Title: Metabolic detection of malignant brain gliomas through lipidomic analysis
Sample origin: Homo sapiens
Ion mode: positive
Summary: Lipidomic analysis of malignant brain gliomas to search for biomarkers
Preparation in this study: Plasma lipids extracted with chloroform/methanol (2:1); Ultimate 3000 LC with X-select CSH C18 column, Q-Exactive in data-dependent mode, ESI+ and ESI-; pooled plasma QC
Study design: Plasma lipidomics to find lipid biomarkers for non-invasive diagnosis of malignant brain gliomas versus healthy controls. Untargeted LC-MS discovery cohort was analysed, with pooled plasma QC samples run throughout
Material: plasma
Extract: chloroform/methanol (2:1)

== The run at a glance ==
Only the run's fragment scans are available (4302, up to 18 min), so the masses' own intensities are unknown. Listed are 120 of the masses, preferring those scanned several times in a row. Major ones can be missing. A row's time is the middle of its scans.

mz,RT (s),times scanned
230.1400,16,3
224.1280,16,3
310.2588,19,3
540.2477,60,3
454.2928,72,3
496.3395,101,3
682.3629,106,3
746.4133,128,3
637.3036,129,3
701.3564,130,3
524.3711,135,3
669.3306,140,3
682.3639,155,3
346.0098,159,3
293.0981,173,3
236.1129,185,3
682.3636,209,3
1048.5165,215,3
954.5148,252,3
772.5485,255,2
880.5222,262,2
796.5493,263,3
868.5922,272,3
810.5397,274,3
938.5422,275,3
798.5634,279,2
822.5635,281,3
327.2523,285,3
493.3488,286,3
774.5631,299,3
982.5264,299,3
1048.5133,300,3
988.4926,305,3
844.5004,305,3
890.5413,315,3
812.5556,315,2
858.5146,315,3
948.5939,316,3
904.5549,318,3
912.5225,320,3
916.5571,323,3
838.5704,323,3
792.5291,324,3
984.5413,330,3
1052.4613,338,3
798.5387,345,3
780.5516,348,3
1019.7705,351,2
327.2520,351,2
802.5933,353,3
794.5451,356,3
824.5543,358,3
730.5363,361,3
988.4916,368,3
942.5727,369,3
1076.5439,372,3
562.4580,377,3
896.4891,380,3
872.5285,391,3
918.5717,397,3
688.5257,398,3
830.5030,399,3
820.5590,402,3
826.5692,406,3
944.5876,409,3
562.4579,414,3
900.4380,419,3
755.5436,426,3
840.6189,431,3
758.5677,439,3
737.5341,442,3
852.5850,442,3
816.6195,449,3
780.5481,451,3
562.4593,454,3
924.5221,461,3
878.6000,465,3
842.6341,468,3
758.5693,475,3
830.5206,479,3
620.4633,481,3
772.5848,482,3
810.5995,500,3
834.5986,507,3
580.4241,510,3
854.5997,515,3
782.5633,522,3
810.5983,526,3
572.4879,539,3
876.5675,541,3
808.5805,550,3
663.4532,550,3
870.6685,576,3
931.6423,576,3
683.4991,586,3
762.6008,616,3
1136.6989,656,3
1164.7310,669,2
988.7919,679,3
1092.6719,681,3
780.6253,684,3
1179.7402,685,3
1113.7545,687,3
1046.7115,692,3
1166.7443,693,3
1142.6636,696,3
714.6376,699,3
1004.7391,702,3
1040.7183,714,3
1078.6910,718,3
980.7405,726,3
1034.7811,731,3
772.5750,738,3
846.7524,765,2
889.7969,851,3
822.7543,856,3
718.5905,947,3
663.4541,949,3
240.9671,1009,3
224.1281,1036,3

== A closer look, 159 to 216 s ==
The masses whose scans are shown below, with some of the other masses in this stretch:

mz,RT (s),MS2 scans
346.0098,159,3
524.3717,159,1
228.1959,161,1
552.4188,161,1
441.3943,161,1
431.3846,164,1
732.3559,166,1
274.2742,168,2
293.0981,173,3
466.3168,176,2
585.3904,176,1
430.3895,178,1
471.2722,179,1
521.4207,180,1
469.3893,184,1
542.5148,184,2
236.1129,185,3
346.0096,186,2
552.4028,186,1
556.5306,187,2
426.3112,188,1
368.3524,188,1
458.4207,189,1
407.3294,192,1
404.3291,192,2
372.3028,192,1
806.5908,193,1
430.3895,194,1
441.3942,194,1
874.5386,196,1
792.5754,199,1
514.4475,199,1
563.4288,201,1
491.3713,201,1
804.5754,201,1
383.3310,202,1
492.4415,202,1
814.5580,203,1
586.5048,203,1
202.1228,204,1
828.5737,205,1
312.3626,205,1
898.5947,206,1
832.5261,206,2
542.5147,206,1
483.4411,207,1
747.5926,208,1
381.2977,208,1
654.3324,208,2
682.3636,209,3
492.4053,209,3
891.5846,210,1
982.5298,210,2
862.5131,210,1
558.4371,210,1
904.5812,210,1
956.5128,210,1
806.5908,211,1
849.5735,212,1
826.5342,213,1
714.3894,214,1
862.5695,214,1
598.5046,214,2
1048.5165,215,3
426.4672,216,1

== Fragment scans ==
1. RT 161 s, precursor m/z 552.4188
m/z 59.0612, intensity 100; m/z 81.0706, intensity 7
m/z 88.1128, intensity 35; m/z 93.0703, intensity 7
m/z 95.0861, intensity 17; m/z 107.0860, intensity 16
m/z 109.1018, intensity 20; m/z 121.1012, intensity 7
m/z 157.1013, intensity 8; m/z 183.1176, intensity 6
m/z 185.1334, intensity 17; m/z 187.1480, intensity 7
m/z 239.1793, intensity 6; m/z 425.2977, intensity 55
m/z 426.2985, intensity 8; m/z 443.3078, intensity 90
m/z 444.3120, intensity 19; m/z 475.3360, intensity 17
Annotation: By mass alone: 157.1013 C12H13+, 121.1012 C9H13+, 109.1018 C8H13+, 107.0860 C8H11+, 95.0861 C7H11+, 93.0703 C7H9+, 88.1128 C5H14N+, 81.0706 C6H9+, 59.0612 C2H7N2+. Formula: undetermined. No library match.

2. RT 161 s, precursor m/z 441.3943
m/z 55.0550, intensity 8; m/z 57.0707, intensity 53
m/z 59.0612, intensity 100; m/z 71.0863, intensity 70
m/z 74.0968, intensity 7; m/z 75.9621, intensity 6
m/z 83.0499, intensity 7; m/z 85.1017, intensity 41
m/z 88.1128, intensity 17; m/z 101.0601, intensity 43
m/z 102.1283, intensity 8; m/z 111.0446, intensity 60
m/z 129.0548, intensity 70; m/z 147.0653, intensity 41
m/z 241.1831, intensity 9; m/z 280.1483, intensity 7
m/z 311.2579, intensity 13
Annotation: C27H53O4+; most likely C27H52O4 as [M+H]+. No structure assigned. Likely class: Fatty Acyls.
Candidates for C27H52O4 [M+H]+, with the chance of each: 0.14 CCCCCCCCCCCCCOC(=O)CCCCC(=O)OCCCCCCCC (in silico); 0.86 other
Peak assignments: 55.0550 C4H7+; 57.0707 C4H9+; 71.0863 C5H11+; 83.0499 C5H7O+; 85.1017 C6H13+; 101.0601 C5H9O2+; 111.0446 C6H7O2+; 129.0548 C6H9O3+; 147.0653 C6H11O4+; 311.2579 C19H35O3+ (C8H18O lost)

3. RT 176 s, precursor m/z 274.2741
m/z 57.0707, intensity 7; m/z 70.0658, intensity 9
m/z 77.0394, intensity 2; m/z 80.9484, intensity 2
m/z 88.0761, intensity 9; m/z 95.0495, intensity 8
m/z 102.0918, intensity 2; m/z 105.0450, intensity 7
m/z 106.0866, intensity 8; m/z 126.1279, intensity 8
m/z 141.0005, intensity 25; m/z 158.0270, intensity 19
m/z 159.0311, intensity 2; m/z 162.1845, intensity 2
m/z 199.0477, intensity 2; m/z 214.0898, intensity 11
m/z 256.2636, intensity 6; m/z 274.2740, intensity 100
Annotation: Composition C16H36NO2+; not identified further.

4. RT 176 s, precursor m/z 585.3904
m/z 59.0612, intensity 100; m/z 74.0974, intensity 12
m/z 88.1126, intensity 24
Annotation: By mass alone: 88.1126 C5H14N+, 74.0974 C4H12N+, 59.0612 C2H7N2+. Formula: undetermined. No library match.

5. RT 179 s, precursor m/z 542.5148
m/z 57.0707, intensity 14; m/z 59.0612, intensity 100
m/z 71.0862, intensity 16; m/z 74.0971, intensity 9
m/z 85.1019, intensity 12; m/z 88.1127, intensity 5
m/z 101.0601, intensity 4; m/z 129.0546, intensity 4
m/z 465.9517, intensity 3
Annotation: By mass alone: 88.1127 C5H14N+, 85.1019 C6H13+, 74.0971 C4H12N+, 71.0862 C5H11+, 59.0612 C2H7N2+, 57.0707 C4H9+. Formula: undetermined. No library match.

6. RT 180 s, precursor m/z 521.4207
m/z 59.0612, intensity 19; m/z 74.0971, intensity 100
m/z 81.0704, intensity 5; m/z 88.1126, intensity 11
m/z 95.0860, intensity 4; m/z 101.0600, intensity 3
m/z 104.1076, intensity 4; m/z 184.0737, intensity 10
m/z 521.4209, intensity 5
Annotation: By mass alone: 88.1126 C5H14N+, 74.0971 C4H12N+, 59.0612 C2H7N2+. Formula: undetermined. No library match.

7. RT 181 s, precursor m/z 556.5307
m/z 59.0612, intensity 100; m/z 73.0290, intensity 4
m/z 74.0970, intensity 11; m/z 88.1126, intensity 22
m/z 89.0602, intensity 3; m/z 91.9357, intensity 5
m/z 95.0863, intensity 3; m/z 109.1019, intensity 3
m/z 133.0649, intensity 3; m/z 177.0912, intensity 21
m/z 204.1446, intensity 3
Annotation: By mass alone: 88.1126 C5H14N+, 74.0970 C4H12N+, 59.0612 C2H7N2+. Formula: undetermined. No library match.

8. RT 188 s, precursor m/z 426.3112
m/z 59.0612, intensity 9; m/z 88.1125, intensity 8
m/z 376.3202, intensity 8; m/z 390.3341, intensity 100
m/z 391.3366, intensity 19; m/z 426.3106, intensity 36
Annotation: By mass alone: 88.1125 C5H14N+, 59.0612 C2H7N2+. Formula: undetermined. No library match.

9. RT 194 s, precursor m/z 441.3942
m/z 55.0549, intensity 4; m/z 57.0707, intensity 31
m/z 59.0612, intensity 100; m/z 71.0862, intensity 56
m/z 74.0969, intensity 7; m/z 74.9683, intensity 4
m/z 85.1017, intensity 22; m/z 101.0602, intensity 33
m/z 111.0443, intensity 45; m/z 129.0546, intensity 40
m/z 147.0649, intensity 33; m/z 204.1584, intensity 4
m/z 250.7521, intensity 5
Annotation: C27H53O4+; most likely C27H52O4 as [M+H]+. No structure assigned. Likely class: Fatty Acyls.
Candidates for C27H52O4 [M+H]+, with the chance of each: 0.14 CCCCCCCCCCCCCOC(=O)CCCCC(=O)OCCCCCCCC (in silico); 0.86 other
Peak assignments: 55.0549 C4H7+; 57.0707 C4H9+; 71.0862 C5H11+; 85.1017 C6H13+; 101.0602 C5H9O2+; 111.0443 C6H7O2+; 129.0546 C6H9O3+; 147.0649 C6H11O4+

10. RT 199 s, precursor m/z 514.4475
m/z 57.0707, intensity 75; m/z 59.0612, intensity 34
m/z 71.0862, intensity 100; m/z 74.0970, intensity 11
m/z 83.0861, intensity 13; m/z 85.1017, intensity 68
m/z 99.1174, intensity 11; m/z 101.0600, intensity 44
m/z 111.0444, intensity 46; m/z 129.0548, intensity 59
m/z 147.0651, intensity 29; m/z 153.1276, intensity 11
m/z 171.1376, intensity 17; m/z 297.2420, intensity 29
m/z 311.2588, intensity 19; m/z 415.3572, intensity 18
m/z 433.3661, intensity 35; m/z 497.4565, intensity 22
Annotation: Formula candidates: C30H60NO5+ 0.67. If C30H60NO5+: assigned product ions: 433.3661 C28H49O3+, 415.3572 C28H47O2+, 311.2588 C19H35O3+, 297.2420 C18H33O3+, 171.1376 C10H19O2+, 153.1276 C10H17O+, 147.0651 C6H11O4+, 129.0548 C6H9O3+, 111.0444 C6H7O2+, 101.0600 C5H9O2+, 99.1174 C7H15+, 85.1017 C6H13+, 83.0861 C6H11+, 71.0862 C5H11+, 57.0707 C4H9+. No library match.

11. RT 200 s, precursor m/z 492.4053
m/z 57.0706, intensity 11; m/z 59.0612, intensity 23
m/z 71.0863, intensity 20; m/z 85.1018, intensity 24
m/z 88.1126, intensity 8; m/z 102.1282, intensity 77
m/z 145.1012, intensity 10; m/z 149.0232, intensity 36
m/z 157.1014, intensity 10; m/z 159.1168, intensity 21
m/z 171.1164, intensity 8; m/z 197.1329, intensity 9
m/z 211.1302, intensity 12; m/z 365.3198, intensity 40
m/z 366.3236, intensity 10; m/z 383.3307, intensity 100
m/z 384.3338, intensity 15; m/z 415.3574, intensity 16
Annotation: Tentative composition C30H54NO4+.
Peak assignments: 57.0706 C4H9+; 71.0863 C5H11+; 85.1018 C6H13+; 145.1012 C11H13+; 149.0232 C8H5O3+; 157.1014 C12H13+; 159.1168 C12H15+; 171.1164 C13H15+; 197.1329 C15H17+; 365.3198 C27H41+; 383.3307 C27H43O+; 415.3574 C28H47O2+ (C2H7NO2 lost)

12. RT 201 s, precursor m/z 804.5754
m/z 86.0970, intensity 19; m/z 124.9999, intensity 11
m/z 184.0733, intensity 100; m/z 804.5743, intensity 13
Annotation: Tentative composition C43H83NO10P+.
Peak assignments: 86.0970 C5H12N+; 124.9999 C2H6O4P+; 184.0733 C5H15NO4P+; 804.5743 C43H83NO10P+ precursor

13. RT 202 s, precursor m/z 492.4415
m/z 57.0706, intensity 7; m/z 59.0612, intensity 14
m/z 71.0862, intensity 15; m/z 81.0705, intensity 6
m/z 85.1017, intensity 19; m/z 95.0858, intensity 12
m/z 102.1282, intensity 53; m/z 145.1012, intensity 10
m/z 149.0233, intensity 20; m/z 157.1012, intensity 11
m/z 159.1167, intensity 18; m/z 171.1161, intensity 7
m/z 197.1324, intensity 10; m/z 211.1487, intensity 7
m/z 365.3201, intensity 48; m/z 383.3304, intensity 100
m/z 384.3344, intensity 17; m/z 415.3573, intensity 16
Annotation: By mass alone: 157.1012 C12H13+, 145.1012 C11H13+, 102.1282 C6H16N+, 95.0858 C7H11+, 85.1017 C6H13+, 81.0705 C6H9+, 71.0862 C5H11+, 59.0612 C2H7N2+, 57.0706 C4H9+. Formula candidates: C31H58NO3+ 0.49. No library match.

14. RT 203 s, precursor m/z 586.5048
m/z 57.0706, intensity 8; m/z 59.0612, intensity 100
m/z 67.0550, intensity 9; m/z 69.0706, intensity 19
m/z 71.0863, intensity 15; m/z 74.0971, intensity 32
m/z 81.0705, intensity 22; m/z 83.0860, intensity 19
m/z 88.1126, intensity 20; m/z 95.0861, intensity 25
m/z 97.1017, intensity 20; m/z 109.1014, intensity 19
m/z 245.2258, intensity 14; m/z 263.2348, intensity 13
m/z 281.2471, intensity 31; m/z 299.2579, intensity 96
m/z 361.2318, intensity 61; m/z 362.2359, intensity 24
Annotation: By mass alone: 109.1014 C8H13+, 97.1017 C7H13+, 95.0861 C7H11+, 88.1126 C5H14N+, 83.0860 C6H11+, 81.0705 C6H9+, 74.0971 C4H12N+, 71.0863 C5H11+, 69.0706 C5H9+, 67.0550 C5H7+, 59.0612 C2H7N2+, 57.0706 C4H9+. Formula: undetermined. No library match.

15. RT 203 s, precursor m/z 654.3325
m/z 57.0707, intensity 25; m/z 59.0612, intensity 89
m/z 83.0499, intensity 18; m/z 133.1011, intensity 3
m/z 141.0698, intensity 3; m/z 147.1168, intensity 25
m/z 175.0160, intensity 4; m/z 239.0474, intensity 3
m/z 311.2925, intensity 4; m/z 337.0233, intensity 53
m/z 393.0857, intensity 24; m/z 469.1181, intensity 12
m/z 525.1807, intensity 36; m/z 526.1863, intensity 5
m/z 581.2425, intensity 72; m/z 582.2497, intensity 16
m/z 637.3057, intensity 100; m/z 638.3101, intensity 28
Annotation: [M+NH4]+ of C33H50O8P2; best candidate, uncertain: CC(C)(C)c1ccc(OP2(=O)OCC3(CO2)COP(=O)(Oc2ccc(C(C)(C)C)cc2C(C)(C)C)OC3)c(C(C)(C)C)c1.
Candidates for C33H50O8P2 [M+NH4]+, with the chance of each: 0.57 CC(C)(C)c1ccc(OP2(=O)OCC3(CO2)COP(=O)(Oc2ccc(C(C)(C)C)cc2C(C)(C)C)OC3)c(C(C)(C)C)c1; 0.43 other
Peak assignments: 57.0707 C4H9+; 83.0499 C5H7O+; 147.1168 C11H15+; 393.0857 C15H23O8P2+; 469.1181 C21H27O8P2+ (C12H27N lost); 525.1807 C25H35O8P2+ (C8H19N lost); 581.2425 C29H43O8P2+ (C4H11N lost); 582.2497 C29H44O8P2+•; 637.3057 C33H51O8P2+ (NH3 lost)

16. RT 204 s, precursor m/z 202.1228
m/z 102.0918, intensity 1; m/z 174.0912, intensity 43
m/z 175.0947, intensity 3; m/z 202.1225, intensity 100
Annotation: [M+H]+ of C13H15NO; best candidate, uncertain: 6-ethoxy-2,4-dimethylquinoline, CCOc1ccc2nc(C)cc(C)c2c1.
Candidates for C13H15NO [M+H]+, with the chance of each: 0.66 6-ethoxy-2,4-dimethylquinoline, CCOc1ccc2nc(C)cc(C)c2c1; 0.34 other
Peak assignments: 174.0912 C11H12NO+ (C2H4 lost); 202.1225 C13H16NO+ precursor

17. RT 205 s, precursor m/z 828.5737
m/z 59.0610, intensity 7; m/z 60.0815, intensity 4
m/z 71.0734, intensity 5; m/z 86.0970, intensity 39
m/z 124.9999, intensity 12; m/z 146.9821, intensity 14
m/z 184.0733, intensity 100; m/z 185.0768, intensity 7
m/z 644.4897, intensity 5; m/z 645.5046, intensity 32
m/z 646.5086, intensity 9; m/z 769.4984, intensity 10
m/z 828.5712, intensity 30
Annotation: Tentative composition C43H84NNaO10P+. Likely class: Glycerophospholipids. Another ion of the same compound would help confirm this.
Peak assignments: 60.0815 C3H10N+; 86.0970 C5H12N+; 146.9821 C2H5NaO4P+; 769.4984 C40H75NaO10P+ (C3H9N lost); 828.5712 C43H84NNaO10P+ precursor

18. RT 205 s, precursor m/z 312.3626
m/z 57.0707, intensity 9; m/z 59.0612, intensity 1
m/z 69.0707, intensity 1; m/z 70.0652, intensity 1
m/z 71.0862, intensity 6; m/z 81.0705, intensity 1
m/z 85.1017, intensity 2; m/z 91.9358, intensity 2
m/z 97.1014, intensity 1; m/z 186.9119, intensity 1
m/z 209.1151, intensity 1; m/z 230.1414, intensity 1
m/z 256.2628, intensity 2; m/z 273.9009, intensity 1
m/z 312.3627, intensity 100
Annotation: Tentative composition C21H46N+.
Peak assignments: 57.0707 C4H9+; 69.0707 C5H9+; 71.0862 C5H11+; 85.1017 C6H13+; 97.1014 C7H13+; 312.3627 C21H46N+ precursor

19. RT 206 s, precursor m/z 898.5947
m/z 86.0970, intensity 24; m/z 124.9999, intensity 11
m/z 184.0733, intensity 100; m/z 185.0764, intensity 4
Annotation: Likely the lipid PC 44:10;O (C52H84NO9P, [M+H]+).
Peak assignments: 86.0970 C5H12N+; 124.9999 C2H6O4P+; 184.0733 C5H15NO4P+

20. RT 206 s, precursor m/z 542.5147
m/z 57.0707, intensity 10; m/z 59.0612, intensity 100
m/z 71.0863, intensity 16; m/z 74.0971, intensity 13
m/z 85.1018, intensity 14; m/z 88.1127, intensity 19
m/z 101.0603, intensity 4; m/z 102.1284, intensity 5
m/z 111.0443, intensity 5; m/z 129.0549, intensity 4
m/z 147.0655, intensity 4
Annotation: By mass alone: 88.1127 C5H14N+, 85.1018 C6H13+, 74.0971 C4H12N+, 71.0863 C5H11+, 59.0612 C2H7N2+, 57.0707 C4H9+. Formula: undetermined. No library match.

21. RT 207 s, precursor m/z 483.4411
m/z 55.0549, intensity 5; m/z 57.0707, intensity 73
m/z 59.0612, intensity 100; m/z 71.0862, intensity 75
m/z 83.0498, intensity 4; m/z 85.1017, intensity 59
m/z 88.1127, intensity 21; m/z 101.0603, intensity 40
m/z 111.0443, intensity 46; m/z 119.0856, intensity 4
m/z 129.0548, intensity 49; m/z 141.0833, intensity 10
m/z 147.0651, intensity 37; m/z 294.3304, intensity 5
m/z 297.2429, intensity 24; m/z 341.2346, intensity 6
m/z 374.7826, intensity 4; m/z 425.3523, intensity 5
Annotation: C30H59O4+; most likely C30H58O4 as [M+H]+. No structure assigned. Likely class: Fatty Acyls. This scan alone may not settle the call.
Candidates for C30H58O4 [M+H]+, with the chance of each: 0.21 bis(10-methylundecyl) hexanedioate, CC(C)CCCCCCCCCOC(=O)CCCCC(=O)OCCCCCCCCCC(C)C; 0.08 didodecyl hexanedioate, CCCCCCCCCCCCOC(=O)CCCCC(=O)OCCCCCCCCCCCC; 0.04 bis(2-ethyldecyl) hexanedioate, CCCCCCCCC(CC)COC(=O)CCCCC(=O)OCC(CC)CCCCCCCC; 0.04 bis(2-butyloctyl) hexanedioate, CCCCCCC(CCCC)COC(=O)CCCCC(=O)OCC(CCCC)CCCCCC; 0.63 other
Peak assignments: 55.0549 C4H7+; 57.0707 C4H9+; 71.0862 C5H11+; 83.0498 C5H7O+; 85.1017 C6H13+; 101.0603 C5H9O2+; 111.0443 C6H7O2+; 119.0856 C9H11+; 129.0548 C6H9O3+; 147.0651 C6H11O4+; 297.2429 C18H33O3+ (C12H26O lost)

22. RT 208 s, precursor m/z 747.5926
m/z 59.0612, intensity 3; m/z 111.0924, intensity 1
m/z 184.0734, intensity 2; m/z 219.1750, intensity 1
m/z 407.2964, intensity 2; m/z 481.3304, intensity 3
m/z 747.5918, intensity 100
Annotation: By mass alone: 111.0924 C6H11N2+, 59.0612 C2H7N2+. Formula: undetermined. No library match.

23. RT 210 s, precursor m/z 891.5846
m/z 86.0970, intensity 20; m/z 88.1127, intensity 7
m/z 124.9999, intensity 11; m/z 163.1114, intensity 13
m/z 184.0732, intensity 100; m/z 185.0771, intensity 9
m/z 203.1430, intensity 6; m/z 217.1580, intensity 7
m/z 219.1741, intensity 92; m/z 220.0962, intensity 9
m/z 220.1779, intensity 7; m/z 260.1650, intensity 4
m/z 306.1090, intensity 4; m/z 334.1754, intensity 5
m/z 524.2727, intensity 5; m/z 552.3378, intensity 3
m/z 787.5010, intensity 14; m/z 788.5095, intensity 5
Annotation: By mass alone: 88.1127 C5H14N+, 86.0970 C5H12N+. Formula: undetermined. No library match.

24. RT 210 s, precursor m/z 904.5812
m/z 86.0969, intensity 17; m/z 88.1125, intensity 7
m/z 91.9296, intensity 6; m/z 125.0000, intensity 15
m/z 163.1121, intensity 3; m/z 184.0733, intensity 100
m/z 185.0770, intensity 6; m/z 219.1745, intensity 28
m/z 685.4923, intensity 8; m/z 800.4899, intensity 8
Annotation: By mass alone: 88.1125 C5H14N+, 86.0969 C5H12N+. Formula: undetermined. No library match.

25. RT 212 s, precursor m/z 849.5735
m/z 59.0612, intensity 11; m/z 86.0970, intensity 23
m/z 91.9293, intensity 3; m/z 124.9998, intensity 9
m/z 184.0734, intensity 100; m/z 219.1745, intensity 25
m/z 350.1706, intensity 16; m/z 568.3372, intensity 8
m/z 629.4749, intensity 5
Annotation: By mass alone: 86.0970 C5H12N+, 59.0612 C2H7N2+. Formula: undetermined. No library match.

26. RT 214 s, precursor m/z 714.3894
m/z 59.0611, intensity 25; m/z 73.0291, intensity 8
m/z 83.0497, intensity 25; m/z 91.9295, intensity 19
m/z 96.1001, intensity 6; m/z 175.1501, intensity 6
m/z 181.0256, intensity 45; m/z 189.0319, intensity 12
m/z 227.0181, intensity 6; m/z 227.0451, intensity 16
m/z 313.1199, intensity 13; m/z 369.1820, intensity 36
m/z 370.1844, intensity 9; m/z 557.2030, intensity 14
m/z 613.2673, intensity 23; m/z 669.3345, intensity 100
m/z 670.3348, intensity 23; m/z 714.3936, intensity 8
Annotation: Mass differences fit C2H7N to 669.3345. By mass alone: 73.0291 C3H5O2+, 59.0611 C2H7N2+. Formula: undetermined. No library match.

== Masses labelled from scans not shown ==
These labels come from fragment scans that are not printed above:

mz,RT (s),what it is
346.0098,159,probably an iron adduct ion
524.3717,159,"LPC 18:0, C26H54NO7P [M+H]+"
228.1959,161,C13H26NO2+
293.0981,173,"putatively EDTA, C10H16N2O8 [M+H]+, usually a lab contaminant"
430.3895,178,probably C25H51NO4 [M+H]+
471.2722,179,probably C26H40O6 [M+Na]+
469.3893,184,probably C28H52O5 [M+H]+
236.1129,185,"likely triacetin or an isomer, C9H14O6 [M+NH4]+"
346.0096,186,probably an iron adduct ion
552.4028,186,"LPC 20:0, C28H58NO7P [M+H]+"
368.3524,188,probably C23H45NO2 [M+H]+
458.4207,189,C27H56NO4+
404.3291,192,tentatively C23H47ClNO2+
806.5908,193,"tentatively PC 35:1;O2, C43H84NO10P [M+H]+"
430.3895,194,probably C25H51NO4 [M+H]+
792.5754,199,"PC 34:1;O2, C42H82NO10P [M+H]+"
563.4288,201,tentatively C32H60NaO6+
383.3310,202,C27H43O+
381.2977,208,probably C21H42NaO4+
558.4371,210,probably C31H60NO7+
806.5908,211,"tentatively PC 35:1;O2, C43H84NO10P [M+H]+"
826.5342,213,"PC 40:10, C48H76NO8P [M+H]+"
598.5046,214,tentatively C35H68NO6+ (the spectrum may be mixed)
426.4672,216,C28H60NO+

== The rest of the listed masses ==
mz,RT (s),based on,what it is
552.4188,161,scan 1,not assigned
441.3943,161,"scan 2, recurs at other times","probably C27H52O4 [M+H]+ (perhaps background, or a peak's tail)"
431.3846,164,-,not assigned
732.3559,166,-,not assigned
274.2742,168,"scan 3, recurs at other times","probably C16H36NO2+ (perhaps background, or a peak's tail)"
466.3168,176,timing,probably [M+NH4]+ of the molecule that gives 471.2722 (C26H40O6)
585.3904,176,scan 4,not assigned
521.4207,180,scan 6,not assigned
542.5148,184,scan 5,not assigned
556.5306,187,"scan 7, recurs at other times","not assigned (perhaps background, or a peak's tail)"
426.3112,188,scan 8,not assigned
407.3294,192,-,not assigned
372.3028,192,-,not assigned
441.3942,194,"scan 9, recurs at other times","probably C27H52O4 [M+H]+ (perhaps background, or a peak's tail)"
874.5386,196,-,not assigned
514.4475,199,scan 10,not assigned
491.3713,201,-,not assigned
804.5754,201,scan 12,tentatively C43H83NO10P+
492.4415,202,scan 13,not assigned
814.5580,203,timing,probably [M+Na]+ of the molecule that gives 792.5754 (PC 34:1;O2)
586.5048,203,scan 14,not assigned
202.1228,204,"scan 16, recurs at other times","tentatively 6-ethoxy-2,4-dimethylquinoline, C13H15NO [M+H]+ (perhaps background, or a peak's tail)"
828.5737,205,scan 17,tentatively C43H84NNaO10P+
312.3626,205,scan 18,tentatively C21H46N+
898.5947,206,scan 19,"likely PC 44:10;O, C52H84NO9P [M+H]+"
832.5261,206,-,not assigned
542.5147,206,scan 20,not assigned
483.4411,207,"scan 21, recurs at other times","probably C30H58O4 [M+H]+ (perhaps background, or a peak's tail)"
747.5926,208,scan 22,not assigned
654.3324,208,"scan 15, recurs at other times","tentatively CC(C)(C)c1ccc(OP2(=O)OCC3(CO2)COP(=O)(Oc2ccc(C(C)(C)C)cc2C(C)(C)C)OC3)c(C(C)(C)C)c1, C33H50O8P2 [M+NH4]+, usually a lab contaminant (perhaps background, or a peak's tail)"
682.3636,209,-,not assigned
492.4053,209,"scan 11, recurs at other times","tentatively C30H54NO4+ (perhaps background, or a peak's tail)"
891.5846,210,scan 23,not assigned
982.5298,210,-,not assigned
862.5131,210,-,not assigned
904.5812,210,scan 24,not assigned
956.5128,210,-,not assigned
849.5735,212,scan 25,not assigned
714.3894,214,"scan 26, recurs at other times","not assigned (perhaps background, or a peak's tail)"
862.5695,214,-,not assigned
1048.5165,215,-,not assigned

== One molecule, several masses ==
- At 179 s, 2 masses probably come from one molecule, C26H40O6: 471.2722 [M+Na]+ and 466.3168 [M+NH4]+.
- At 199 s, 2 masses probably come from one molecule, PC 34:1;O2 (C42H82NO10P): 792.5754 [M+H]+ and 814.5580 [M+Na]+.